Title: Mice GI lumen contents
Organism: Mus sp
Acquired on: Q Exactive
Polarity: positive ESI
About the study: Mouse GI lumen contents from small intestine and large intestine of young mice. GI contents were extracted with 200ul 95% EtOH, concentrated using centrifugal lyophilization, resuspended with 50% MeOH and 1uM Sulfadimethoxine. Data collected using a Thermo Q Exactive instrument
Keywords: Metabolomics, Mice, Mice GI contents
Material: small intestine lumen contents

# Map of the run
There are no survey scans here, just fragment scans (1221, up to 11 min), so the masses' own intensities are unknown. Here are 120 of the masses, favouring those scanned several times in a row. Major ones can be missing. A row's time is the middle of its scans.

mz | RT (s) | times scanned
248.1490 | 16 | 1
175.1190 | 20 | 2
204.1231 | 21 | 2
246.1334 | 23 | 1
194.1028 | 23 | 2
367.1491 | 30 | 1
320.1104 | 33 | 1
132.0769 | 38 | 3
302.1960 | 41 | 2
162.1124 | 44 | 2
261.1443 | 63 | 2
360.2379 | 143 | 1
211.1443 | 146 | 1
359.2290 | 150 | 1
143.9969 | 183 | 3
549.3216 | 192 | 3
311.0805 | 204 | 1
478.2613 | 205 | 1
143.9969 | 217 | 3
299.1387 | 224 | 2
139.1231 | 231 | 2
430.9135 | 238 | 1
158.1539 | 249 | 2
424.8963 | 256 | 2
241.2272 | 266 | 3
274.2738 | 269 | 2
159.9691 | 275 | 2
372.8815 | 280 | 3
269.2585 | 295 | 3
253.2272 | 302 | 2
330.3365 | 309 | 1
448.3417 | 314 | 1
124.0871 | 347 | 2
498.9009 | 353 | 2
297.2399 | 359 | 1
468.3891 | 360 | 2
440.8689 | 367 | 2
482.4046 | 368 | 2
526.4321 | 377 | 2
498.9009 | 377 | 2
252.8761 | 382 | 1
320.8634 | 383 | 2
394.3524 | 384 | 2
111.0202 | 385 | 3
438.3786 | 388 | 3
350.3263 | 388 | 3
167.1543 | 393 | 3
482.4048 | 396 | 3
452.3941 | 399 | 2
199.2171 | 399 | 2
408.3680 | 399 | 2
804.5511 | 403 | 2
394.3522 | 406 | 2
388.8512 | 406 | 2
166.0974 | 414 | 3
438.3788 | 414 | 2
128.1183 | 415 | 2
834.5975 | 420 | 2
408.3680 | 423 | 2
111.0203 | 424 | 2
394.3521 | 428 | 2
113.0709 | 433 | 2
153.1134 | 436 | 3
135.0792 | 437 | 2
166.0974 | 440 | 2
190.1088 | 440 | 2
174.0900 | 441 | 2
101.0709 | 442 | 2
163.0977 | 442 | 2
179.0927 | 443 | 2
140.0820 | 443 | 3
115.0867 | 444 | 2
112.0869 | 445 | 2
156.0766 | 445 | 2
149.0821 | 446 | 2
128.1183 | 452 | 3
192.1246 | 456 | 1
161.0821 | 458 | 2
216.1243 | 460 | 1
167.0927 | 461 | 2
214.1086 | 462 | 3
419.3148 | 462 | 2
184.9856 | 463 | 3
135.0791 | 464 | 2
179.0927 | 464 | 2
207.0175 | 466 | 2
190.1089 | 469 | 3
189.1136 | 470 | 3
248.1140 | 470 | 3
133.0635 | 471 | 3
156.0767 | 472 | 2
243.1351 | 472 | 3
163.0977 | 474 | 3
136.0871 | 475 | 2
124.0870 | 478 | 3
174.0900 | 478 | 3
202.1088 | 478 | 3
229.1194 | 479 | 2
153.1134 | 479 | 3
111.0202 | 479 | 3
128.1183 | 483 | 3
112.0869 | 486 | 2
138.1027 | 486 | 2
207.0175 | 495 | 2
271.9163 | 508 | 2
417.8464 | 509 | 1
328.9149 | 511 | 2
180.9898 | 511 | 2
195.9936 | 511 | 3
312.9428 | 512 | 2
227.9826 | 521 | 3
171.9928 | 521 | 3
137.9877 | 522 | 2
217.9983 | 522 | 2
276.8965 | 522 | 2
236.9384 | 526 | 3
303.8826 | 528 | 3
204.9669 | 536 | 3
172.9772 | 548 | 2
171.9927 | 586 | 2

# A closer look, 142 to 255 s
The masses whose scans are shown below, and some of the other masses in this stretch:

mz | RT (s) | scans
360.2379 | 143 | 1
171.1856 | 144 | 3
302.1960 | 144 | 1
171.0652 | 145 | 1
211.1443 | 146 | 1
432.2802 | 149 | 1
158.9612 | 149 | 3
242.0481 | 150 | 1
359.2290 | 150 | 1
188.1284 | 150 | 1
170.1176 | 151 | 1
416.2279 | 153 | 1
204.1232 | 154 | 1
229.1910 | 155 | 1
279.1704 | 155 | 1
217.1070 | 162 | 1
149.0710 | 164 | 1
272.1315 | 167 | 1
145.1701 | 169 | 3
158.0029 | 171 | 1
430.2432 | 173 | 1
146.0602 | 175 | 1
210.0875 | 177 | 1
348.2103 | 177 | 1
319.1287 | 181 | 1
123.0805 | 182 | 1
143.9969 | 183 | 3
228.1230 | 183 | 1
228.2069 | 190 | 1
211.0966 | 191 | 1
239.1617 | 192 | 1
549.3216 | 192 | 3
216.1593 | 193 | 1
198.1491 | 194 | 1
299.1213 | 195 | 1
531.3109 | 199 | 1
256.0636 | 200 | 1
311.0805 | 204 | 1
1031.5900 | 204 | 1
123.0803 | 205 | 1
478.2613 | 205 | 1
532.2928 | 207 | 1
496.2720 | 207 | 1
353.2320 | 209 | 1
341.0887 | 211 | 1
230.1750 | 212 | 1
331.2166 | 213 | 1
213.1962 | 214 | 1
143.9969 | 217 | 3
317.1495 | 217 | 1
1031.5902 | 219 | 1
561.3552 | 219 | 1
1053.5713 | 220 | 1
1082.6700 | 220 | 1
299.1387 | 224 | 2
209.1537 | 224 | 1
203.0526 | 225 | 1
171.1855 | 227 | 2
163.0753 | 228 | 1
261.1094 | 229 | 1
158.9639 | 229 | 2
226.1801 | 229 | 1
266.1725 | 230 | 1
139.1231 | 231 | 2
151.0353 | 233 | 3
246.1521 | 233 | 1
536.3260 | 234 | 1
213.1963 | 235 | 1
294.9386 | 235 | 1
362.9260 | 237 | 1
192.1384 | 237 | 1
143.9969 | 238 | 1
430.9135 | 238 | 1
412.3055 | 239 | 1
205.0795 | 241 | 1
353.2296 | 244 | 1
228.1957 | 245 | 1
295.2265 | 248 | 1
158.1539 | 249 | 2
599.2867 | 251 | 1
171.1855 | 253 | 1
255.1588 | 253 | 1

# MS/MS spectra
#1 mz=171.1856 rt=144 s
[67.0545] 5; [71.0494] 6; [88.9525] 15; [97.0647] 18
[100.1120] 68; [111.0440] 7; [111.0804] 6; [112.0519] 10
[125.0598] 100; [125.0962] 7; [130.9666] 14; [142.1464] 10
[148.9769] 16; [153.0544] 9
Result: Likely formula C10H22N2 ([M+H]+, ion C10H23N2+). Some main peaks are unassigned, so the spectrum may be mixed.

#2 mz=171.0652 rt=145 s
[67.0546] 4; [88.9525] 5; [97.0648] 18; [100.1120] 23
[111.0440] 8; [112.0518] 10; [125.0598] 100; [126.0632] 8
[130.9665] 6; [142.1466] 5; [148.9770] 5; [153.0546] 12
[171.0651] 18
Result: [M+H]+ of C8H10O4; a weak lead is Penicillic acid, C=C(C)C(=O)C(=CC(=O)O)OC or something close to it.
Assigned peaks:
  97.0648 C6H9O+ loss of C2H2O3
  111.0440 C6H7O2+ loss of C2H4O2
  125.0598 C7H9O2+ loss of CH2O2
  153.0546 C8H9O3+ loss of H2O
  171.0651 precursor
Ranked candidates for C8H10O4 [M+H]+:
  Penicillic acid, C=C(C)C(=O)C(=CC(=O)O)OC 36%
  5-hydroxy-4-methoxy-5-prop-1-en-2-ylfuran-2-one, C=C(C)C1(O)OC(=O)C=C1OC 10%
  2-methoxy-4-methyl-3-oxocyclopentene-1-carboxylic acid, COC1=C(C(=O)O)CC(C)C1=O 5%
  Aspersclerotiorone G, C=C(OC)C1(O)OC(=O)C=C1C 4%
  other 45%

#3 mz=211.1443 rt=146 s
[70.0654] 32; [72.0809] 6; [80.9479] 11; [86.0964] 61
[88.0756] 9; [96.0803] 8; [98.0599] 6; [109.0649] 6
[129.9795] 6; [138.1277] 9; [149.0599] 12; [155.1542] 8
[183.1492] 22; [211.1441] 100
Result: Tentative: Cyclo(proline-leucine) (C11H18N2O2, [M+H]+), CC(C)CC1N=C(O)C2CCCN2C1=O, or a close isomer. Belongs to Carboxylic acids and derivatives.
Assigned peaks:
  70.0654 C4H8N+
  86.0964 C5H12N+
  98.0599 C5H8NO+
  138.1277 C9H16N+ loss of C2H3NO2
  155.1542 C9H19N2+ loss of C2O2
  183.1492 C10H19N2O+ loss of CO
  211.1441 precursor

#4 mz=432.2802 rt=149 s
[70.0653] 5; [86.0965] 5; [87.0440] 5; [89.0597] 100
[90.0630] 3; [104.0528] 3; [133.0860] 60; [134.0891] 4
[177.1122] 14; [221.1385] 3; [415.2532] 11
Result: Likely Nonaethylene glycol, OCCOCCOCCOCCOCCOCCOCCOCCOCCO (C18H38O10, [M+NH4]+).
Assigned peaks:
  87.0440 C4H7O2+
  89.0597 C4H9O2+ (*CCOCCO)
  133.0860 C6H13O3+ (*CCOCCOCCO)
  177.1122 C8H17O4+ (*CCOCCOCCOCCO)
  415.2532 C18H39O10+ loss of NH3
Ranked candidates for C18H38O10 [M+NH4]+:
  Nonaethylene glycol, OCCOCCOCCOCCOCCOCCOCCOCCOCCO 86%
  other 14%

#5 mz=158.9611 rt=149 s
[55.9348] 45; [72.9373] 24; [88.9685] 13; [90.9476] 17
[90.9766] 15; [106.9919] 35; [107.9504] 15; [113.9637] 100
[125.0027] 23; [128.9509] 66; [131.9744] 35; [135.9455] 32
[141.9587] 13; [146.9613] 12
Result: Likely inorganic or metal-containing ion.

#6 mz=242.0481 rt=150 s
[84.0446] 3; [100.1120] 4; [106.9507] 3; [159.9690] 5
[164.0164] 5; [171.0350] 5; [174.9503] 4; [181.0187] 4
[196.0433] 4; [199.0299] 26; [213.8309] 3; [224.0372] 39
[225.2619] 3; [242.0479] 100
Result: Likely formula C10H11NO4S ([M+H]+, ion C10H12NO4S+).
Assigned peaks:
  84.0446 C4H6NO+
  159.9690 C4H2NO4S+ loss of C6H10
  164.0164 C8H6NOS+ loss of C2H6O3
  171.0350 C7H9NO2S+•
  196.0433 C9H10NO2S+ loss of CH2O2
  199.0299 C8H9NO3S+•
  224.0372 C10H10NO3S+ loss of H2O
  242.0479 precursor

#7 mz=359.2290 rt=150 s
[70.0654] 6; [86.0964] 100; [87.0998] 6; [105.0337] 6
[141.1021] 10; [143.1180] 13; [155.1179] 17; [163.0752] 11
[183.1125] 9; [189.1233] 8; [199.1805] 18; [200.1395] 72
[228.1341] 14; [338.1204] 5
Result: [M+H]+ of C16H30N4O5; a weak lead is Asn-Ile-Leu, CCC(C)C(NC(=O)C(N)CC(N)=O)C(=O)NC(CC(C)C)C(=O)O or something close to it. Class: Polypeptides.
Assigned peaks:
  70.0654 C4H8N+
  86.0964 C5H12N+
  105.0337 C7H5O+
  141.1021 C7H13N2O+
  143.1180 C7H15N2O+
  155.1179 C8H15N2O+
  163.0752 C10H11O2+
  183.1125 C9H15N2O2+
  189.1233 C8H17N2O3+
  199.1805 C11H23N2O+
  200.1395 C9H18N3O2+
  228.1341 C10H18N3O3+

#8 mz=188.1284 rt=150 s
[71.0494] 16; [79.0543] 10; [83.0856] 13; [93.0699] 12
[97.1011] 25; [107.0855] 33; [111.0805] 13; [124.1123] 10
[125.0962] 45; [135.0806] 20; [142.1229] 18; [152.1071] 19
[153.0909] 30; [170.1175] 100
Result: Tentatively 9-amino-9-oxononanoic acid, NC(=O)CCCCCCCC(=O)O (C9H17NO3, [M+H]+). Class: Fatty Acyls.
Assigned peaks:
  71.0494 C4H7O+
  79.0543 C6H7+
  83.0856 C6H11+
  93.0699 C7H9+
  97.1011 C7H13+ loss of C2H5NO3
  107.0855 C8H11+
  111.0805 C7H11O+ loss of C2H7NO2
  124.1123 C8H14N+ loss of CH2O2 + H2O
  125.0962 C8H13O+ loss of CH5NO2
  135.0806 C9H11O+ loss of 2 H2O + NH3
  142.1229 C8H16NO+ loss of CH2O2
  152.1071 C9H14NO+ loss of 2 H2O
  153.0909 C9H13O2+ loss of H2O + NH3
  170.1175 C9H16NO2+ loss of H2O
Ranked candidates for C9H17NO3 [M+H]+:
  9-amino-9-oxononanoic acid, NC(=O)CCCCCCCC(=O)O 52%
  8-amino-7-oxononanoic acid, CC(N)C(=O)CCCCCC(=O)O 7%
  8-amino-2-methyl-8-oxooctanoic acid, CC(CCCCCC(N)=O)C(=O)O 5%
  other 36%

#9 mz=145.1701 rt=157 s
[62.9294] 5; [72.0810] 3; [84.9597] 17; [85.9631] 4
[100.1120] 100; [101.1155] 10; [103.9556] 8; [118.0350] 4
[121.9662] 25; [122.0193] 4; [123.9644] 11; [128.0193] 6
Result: Likely formula C8H20N2 ([M+H]+, ion C8H21N2+). Class: Organonitrogen compounds.
Assigned peaks:
  100.1120 C6H14N+ loss of C2H7N
Ranked candidates for C8H20N2 [M+H]+:
  N,N'-diethylbutane-1,4-diamine, CCNCCCCNCC 27%
  other 73%

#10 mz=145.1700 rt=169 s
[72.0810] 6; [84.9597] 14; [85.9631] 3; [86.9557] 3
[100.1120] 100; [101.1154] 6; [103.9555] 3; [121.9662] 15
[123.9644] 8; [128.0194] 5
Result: Likely formula C8H20N2 ([M+H]+, ion C8H21N2+). Class: Organonitrogen compounds.
Assigned peaks:
  72.0810 C4H10N+ loss of C4H11N
  100.1120 C6H14N+ loss of C2H7N
Ranked candidates for C8H20N2 [M+H]+:
  N,N'-diethylbutane-1,4-diamine, CCNCCCCNCC 27%
  other 73%

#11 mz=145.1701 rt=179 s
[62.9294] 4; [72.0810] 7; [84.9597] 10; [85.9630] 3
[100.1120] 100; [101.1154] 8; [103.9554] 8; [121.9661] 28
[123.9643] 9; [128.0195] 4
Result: Likely formula C8H20N2 ([M+H]+, ion C8H21N2+).
Assigned peaks:
  72.0810 C4H10N+ loss of C4H11N
  100.1120 C6H14N+ loss of C2H7N
Ranked candidates for C8H20N2 [M+H]+:
  N,N'-diethylbutane-1,4-diamine, CCNCCCCNCC 27%
  other 73%

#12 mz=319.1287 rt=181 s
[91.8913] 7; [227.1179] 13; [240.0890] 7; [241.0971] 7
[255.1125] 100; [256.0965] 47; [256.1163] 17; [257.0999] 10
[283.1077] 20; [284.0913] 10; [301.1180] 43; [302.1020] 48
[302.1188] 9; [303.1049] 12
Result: Likely formula C16H18N2O5 ([M+H]+, ion C16H19N2O5+).
Assigned peaks:
  227.1179 C14H15N2O+ loss of C2H4O4
  241.0971 C14H13N2O2+ loss of C2H6O3
  255.1125 C15H15N2O2+ loss of CH2O2 + H2O
  256.0965 C15H14NO3+ loss of CH5NO2
  283.1077 C16H15N2O3+ loss of 2 H2O
  284.0913 C16H14NO4+ loss of H2O + NH3
  301.1180 C16H17N2O4+ loss of H2O
  302.1020 C16H16NO5+ loss of NH3
Ranked candidates for C16H18N2O5 [M+H]+:
  C=CC1=C(C)C(=O)NC1=CC1(O)NC(=O)C(CCC(=O)O)=C1C 16%
  C=CC1=C(C)C(=O)NC1(O)C=C1NC(=O)C(CCC(=O)O)=C1C 15%
  C=CC1=C(C)C(O)(C=C2NC(=O)C(CCC(=O)O)=C2C)NC1=O 12%
  C=CC1=C(C)C(=CC2(O)NC(=O)C(CCC(=O)O)=C2C)NC1=O 12%
  other 45%

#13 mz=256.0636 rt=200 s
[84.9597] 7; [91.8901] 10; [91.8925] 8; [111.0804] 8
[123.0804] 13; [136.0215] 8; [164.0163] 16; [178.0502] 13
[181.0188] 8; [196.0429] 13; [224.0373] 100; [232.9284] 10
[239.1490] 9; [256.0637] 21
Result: Likely formula C11H13NO4S ([M+H]+, ion C11H14NO4S+).
Assigned peaks:
  111.0804 C7H11O+
  123.0804 C8H11O+
  136.0215 C7H6NS+
  164.0163 C8H6NOS+ loss of C3H8O3
  178.0502 C9H8NO3+ loss of C2H6OS
  196.0429 C9H10NO2S+ loss of C2H4O2
  224.0373 C10H10NO3S+ loss of CH4O
  256.0637 precursor

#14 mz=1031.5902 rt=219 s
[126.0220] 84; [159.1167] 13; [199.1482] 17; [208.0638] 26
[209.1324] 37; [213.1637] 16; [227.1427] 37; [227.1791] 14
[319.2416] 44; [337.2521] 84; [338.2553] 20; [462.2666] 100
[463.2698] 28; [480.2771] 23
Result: Ion formula C52H91N2O14S2+; adduct and structure open. Class: Steroids and steroid derivatives.
Assigned peaks:
  126.0220 C2H8NO3S+
  159.1167 C12H15+
  199.1482 C15H19+
  208.0638 C7H14NO4S+
  213.1637 C16H21+
  227.1427 C16H19O+
  227.1791 C17H23+
  462.2666 C26H40NO4S+
  480.2771 C26H42NO5S+

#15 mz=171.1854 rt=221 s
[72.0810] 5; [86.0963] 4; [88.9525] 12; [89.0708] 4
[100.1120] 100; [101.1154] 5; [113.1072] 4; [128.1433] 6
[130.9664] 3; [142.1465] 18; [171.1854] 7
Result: Likely formula C10H22N2 ([M+H]+, ion C10H23N2+).
Assigned peaks:
  72.0810 C4H10N+ loss of C6H13N
  100.1120 C6H14N+ loss of C4H9N
  113.1072 C6H13N2+ loss of C4H10
  128.1433 C8H18N+ loss of C2H5N
  171.1854 precursor
Ranked candidates for C10H22N2 [M+H]+:
  N,N,N',N'-tetraethylethene-1,2-diamine, CCN(C=CN(CC)CC)CC 17%
  other 83%

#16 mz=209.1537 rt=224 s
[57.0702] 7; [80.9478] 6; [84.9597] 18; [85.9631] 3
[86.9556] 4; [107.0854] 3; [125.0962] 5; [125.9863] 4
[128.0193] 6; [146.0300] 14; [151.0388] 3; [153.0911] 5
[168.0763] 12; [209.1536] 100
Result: Ion formula C13H21O2+; adduct and structure open. A better scan would help confirm this.

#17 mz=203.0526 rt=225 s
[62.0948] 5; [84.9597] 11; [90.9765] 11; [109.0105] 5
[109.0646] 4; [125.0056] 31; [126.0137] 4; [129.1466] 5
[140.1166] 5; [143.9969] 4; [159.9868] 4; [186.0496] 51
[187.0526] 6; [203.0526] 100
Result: Likely Diphenylsulfoxide, [O-][S+](c1ccccc1)c1ccccc1 (C12H10OS, [M+H]+). Class: Benzene and substituted derivatives.
Assigned peaks:
  109.0105 C6H5S+ loss of C6H6O
  125.0056 C6H5OS+ (*[S+]([O-])c1ccccc1)
  186.0496 C12H10S+•
  203.0526 precursor
Ranked candidates for C12H10OS [M+H]+:
  Diphenylsulfoxide, [O-][S+](c1ccccc1)c1ccccc1 85%
  other 15%

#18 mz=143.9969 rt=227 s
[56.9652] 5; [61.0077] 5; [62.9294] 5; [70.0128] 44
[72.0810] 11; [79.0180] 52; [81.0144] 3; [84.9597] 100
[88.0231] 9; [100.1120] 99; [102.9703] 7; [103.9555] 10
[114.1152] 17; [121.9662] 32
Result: Likely inorganic or metal-containing ion. A better scan would help confirm this.

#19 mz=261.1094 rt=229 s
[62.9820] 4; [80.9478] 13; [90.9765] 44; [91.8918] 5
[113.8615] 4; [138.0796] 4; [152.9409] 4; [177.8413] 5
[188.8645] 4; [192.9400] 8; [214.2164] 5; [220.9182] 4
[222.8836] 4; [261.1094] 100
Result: Likely inorganic or metal-containing ion.

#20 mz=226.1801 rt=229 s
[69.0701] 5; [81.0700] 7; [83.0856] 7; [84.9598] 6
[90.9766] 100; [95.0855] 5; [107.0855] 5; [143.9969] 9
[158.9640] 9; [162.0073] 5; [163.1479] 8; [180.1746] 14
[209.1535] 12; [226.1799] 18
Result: Tentative composition C13H24NO2+. Some main peaks are unassigned, so the spectrum may be mixed.

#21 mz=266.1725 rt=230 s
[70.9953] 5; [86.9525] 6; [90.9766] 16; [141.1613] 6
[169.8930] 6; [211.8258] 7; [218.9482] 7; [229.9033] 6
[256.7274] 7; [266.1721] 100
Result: Ion formula C13H25NNaO3+; adduct and structure open. This ion alone may not settle the call.

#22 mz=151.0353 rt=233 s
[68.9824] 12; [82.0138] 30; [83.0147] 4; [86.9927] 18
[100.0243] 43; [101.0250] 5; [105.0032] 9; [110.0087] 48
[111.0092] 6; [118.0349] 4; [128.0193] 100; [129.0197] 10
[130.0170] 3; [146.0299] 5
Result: Likely magnesium adduct ion: MgC5H7N2O2+.

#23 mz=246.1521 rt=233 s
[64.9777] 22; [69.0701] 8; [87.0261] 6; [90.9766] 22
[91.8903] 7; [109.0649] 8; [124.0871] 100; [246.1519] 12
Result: Ion formula C12H24NO2S+; adduct and structure open. A better scan would help confirm this.

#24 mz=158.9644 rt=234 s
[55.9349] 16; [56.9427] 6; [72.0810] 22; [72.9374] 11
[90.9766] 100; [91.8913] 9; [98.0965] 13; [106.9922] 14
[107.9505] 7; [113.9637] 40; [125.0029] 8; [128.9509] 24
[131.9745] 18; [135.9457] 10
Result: Likely salt cluster ion.

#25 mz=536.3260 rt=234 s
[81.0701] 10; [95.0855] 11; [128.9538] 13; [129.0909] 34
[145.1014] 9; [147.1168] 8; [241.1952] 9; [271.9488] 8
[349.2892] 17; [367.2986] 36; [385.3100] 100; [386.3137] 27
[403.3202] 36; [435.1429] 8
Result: Ion formula C26H50NO8S+; adduct and structure open.

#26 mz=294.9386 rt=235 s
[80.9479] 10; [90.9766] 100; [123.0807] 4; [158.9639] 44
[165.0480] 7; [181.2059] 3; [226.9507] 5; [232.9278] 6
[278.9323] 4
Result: Likely salt cluster ion.

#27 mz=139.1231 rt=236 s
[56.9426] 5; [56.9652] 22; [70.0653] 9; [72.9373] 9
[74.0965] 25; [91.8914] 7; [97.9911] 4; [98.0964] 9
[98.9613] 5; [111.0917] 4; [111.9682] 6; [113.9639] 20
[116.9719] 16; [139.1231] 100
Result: Tentative composition C8H15N2+. The call may need more than this one scan.

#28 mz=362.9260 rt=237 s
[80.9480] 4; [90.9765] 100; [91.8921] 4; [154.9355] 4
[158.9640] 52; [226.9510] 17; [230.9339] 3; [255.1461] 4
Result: Likely salt cluster ion.

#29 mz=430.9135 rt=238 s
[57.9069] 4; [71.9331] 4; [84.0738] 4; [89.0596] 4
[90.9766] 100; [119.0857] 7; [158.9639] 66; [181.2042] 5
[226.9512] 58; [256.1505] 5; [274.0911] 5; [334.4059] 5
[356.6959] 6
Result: Likely salt cluster ion.

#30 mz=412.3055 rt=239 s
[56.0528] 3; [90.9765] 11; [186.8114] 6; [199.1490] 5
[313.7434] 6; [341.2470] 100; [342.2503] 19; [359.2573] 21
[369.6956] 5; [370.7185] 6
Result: Likely formula C23H38O5 ([M+NH4]+, ion C23H42NO5+). A better scan would help confirm this.
Assigned peaks:
  199.1490 C15H19+
  341.2470 C23H33O2+
  359.2573 C23H35O3+ loss of 2 H2O + NH3
Ranked candidates for C23H38O5 [M+NH4]+:
  Norcholic acid, CC(CC(=O)O)C1CCC2C3C(O)CC4CC(O)CCC4(C)C3CC(O)C12C 26%
  CC(CCC(=O)O)C1CCC2C1C(O)CC1C2C(O)CC2CC(O)CCC21C 6%
  Noravicholic acid, CC(CC(=O)O)C1C(O)CC2C3C(O)CC4CC(O)CCC4(C)C3CCC21C 4%
  CC12CCC(O)CC1CC(O)C1C2CC(O)C2(C)C(CCCC(=O)O)CCC12 4%
  CC(CCC(=O)O)C1C(O)CC2C1CCC1C2C(O)CC2CC(O)CCC21C 3%
  other 57%

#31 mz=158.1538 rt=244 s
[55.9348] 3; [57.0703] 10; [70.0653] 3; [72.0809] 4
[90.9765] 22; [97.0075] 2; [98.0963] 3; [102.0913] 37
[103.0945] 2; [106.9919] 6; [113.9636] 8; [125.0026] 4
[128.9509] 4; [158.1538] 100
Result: Likely formula C9H19NO ([M+H]+, ion C9H20NO+).
Assigned peaks:
  57.0703 C4H9+
  70.0653 C4H8N+ loss of C5H12O
  72.0809 C4H10N+ loss of C5H10O
  98.0963 C6H12N+ loss of C3H8O
  102.0913 C5H12NO+ loss of C4H8
  158.1538 precursor
Ranked candidates for C9H19NO [M+H]+:
  N-(2-methylpropyl)pentanamide, CCCCC(=O)NCC(C)C 11%
  3-methyl-N-(2-methylpropyl)butanamide, CC(C)CNC(=O)CC(C)C 8%
  N,N-dibutylformamide, CCCCN(C=O)CCCC 4%
  other 77%

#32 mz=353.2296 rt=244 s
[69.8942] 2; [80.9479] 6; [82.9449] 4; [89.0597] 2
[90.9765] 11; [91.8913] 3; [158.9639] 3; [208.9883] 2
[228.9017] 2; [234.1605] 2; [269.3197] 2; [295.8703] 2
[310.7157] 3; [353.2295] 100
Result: Tentative composition C18H34NaO5+. A better scan would help confirm this.

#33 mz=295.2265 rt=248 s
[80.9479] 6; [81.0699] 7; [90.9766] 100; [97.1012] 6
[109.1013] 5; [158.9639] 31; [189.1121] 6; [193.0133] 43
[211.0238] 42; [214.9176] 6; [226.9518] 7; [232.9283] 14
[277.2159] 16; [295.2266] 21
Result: Ion formula C18H31O3+; adduct and structure open. A better scan would help confirm this. Some main peaks are unassigned, so the spectrum may be mixed.

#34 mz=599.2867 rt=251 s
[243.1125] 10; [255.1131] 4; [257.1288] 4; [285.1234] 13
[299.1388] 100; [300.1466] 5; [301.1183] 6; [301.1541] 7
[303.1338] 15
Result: [M+H]+ of C34H38N4O6; a weak lead is C=CC1=C(C)C(=Cc2[nH]c(Cc3[nH]c(C=C4NC(=O)C(C)=C4C=C)c(C)c3CCC(=O)O)c(CCC(=O)OC)c2C)NC1=O or something close to it. Class: Tetrapyrroles and derivatives.
Assigned peaks:
  243.1125 C14H15N2O2+
  255.1131 C15H15N2O2+
  285.1234 C16H17N2O3+
  299.1388 C17H19N2O3+
  301.1183 C16H17N2O4+
  301.1541 C17H21N2O3+
  303.1338 C16H19N2O4+
Ranked candidates for C34H38N4O6 [M+H]+:
  C=CC1=C(C)C(=Cc2[nH]c(Cc3[nH]c(C=C4NC(=O)C(C)=C4C=C)c(C)c3CCC(=O)O)c(CCC(=O)OC)c2C)NC1=O 7%
  C=CC1=C(C)C(=O)NC1=Cc1[nH]c(Cc2[nH]c(C=C3NC(=O)C(C)=C3C=C)c(C)c2CCC(=O)OC)c(CCC(=O)O)c1C 4%
  other 89%

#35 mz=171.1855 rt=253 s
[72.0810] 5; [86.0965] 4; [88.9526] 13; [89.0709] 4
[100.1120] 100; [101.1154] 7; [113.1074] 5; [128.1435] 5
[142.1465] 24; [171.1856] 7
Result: Likely formula C10H22N2 ([M+H]+, ion C10H23N2+).
Assigned peaks:
  72.0810 C4H10N+ loss of C6H13N
  86.0965 C5H12N+ loss of C5H11N
  100.1120 C6H14N+ loss of C4H9N
  113.1074 C6H13N2+ loss of C4H10
  128.1435 C8H18N+ loss of C2H5N
  171.1856 precursor
Ranked candidates for C10H22N2 [M+H]+:
  N,N,N',N'-tetraethylethene-1,2-diamine, CCN(C=CN(CC)CC)CC 17%
  other 83%

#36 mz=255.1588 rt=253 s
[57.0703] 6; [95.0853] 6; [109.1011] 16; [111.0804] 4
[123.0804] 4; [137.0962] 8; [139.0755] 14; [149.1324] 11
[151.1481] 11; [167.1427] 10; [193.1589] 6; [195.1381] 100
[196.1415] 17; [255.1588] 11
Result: Likely formula C14H22O4 ([M+H]+, ion C14H23O4+).
Assigned peaks:
  57.0703 C4H9+
  95.0853 C7H11+
  109.1011 C8H13+
  111.0804 C7H11O+
  123.0804 C8H11O+
  137.0962 C9H13O+
  139.0755 C8H11O2+
  149.1324 C11H17+
  151.1481 C11H19+
  167.1427 C11H19O+ loss of C3H4O3
  193.1589 C13H21O+ loss of CH2O3
  195.1381 C12H19O2+ loss of C2H4O2
  255.1588 precursor

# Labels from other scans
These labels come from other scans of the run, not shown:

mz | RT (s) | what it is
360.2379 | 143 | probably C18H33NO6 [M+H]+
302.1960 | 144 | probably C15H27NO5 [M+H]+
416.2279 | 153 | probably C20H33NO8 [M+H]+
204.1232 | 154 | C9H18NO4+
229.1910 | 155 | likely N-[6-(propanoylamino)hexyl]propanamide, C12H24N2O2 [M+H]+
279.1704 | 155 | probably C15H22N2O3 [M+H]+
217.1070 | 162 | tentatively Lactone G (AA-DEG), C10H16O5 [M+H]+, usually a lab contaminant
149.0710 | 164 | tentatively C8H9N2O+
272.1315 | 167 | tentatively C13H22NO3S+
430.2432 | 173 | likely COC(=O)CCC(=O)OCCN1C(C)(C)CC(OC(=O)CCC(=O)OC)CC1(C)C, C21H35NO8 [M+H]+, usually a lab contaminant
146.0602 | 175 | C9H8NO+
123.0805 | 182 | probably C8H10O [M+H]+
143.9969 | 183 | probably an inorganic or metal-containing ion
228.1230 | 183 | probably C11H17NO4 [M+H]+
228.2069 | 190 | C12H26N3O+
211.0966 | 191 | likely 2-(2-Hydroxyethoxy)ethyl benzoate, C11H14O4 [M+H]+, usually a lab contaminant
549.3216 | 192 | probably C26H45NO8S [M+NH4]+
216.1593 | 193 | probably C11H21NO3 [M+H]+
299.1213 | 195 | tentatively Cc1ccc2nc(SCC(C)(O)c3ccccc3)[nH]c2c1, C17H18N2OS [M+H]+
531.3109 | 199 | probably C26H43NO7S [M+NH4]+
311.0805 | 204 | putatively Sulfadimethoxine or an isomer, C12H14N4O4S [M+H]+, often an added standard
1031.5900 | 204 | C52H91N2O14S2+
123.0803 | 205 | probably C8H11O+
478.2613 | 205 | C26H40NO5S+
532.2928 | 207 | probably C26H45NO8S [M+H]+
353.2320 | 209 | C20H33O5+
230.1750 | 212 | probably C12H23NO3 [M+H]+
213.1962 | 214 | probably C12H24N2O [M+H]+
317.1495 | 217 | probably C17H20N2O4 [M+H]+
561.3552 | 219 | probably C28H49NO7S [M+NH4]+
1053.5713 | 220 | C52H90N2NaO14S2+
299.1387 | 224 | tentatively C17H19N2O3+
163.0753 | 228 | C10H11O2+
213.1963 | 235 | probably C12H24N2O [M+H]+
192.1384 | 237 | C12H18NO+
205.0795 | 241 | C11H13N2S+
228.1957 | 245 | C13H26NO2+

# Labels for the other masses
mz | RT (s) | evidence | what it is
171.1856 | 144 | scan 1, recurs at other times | probably C10H22N2 [M+H]+ (the spectrum may be mixed) (perhaps background, or a peak's tail)
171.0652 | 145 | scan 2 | tentatively Penicillic acid or an isomer, C8H10O4 [M+H]+
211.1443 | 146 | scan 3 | tentatively Cyclo(proline-leucine) or an isomer, C11H18N2O2 [M+H]+
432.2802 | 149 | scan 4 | likely Nonaethylene glycol, C18H38O10 [M+NH4]+, usually a lab contaminant
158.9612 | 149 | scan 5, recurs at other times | probably an inorganic or metal-containing ion (perhaps background, or a peak's tail)
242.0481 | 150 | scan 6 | probably C10H11NO4S [M+H]+
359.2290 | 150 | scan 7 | tentatively Asn-Ile-Leu or an isomer, C16H30N4O5 [M+H]+
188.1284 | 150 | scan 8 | tentatively 9-amino-9-oxononanoic acid, C9H17NO3 [M+H]+
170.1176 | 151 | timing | probably [M+H-H2O]+ of the molecule that gives 188.1284 (tentatively 9-amino-9-oxononanoic acid)
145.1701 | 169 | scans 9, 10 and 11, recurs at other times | probably C8H20N2 [M+H]+ (perhaps background, or a peak's tail)
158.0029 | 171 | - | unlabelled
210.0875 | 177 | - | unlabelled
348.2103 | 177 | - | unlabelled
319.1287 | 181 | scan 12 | probably C16H18N2O5 [M+H]+
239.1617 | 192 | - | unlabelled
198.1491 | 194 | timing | probably [M+H-H2O]+ of the molecule that gives 216.1593 (C11H21NO3)
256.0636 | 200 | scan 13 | probably C11H13NO4S [M+H]+
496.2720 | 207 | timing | probably [M+H-2H2O]+ of the molecule that gives 532.2928 (C26H45NO8S)
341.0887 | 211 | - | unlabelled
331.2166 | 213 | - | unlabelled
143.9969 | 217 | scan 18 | probably an inorganic or metal-containing ion
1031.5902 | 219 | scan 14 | C52H91N2O14S2+
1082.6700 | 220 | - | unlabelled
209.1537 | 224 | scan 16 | probably C13H21O2+
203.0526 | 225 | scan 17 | likely Diphenylsulfoxide, C12H10OS [M+H]+, usually a lab contaminant
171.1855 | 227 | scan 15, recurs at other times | probably C10H22N2 [M+H]+ (perhaps background, or a peak's tail)
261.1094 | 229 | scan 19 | probably an inorganic or metal-containing ion
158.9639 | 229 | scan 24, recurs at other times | probably a salt cluster ion (perhaps background, or a peak's tail)
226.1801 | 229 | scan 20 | tentatively C13H24NO2+ (the spectrum may be mixed)
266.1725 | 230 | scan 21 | probably C13H25NNaO3+
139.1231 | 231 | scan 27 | tentatively C8H15N2+
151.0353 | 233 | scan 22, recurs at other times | probably a magnesium adduct ion (perhaps background, or a peak's tail)
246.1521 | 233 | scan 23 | probably C12H24NO2S+
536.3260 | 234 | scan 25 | probably C26H50NO8S+
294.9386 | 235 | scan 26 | probably a salt cluster ion
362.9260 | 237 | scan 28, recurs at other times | probably a salt cluster ion (perhaps background, or a peak's tail)
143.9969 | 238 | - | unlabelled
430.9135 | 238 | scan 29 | probably a salt cluster ion
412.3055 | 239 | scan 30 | probably C23H38O5 [M+NH4]+
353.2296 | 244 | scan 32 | tentatively C18H34NaO5+
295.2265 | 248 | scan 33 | probably C18H31O3+ (the spectrum may be mixed)
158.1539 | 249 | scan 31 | probably C9H19NO [M+H]+
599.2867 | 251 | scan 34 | tentatively C=CC1=C(C)C(=Cc2[nH]c(Cc3[nH]c(C=C4NC(=O)C(C)=C4C=C)c(C)c3CCC(=O)O)c(CCC(=O)OC)c2C)NC1=O or an isomer, C34H38N4O6 [M+H]+
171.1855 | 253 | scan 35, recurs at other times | probably C10H22N2 [M+H]+ (perhaps background, or a peak's tail)
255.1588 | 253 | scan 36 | probably C14H22O4 [M+H]+

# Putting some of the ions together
- At 150 s, 2 masses probably come from one molecule, tentatively 9-amino-9-oxononanoic acid (C9H17NO3): 188.1284 [M+H]+ and 170.1176 [M+H-H2O]+.
- At 193 s, 2 masses probably come from one molecule, C11H21NO3: 216.1593 [M+H]+ and 198.1491 [M+H-H2O]+.
- At 207 s, 2 masses probably come from one molecule, C26H45NO8S: 532.2928 [M+H]+ and 496.2720 [M+H-2H2O]+.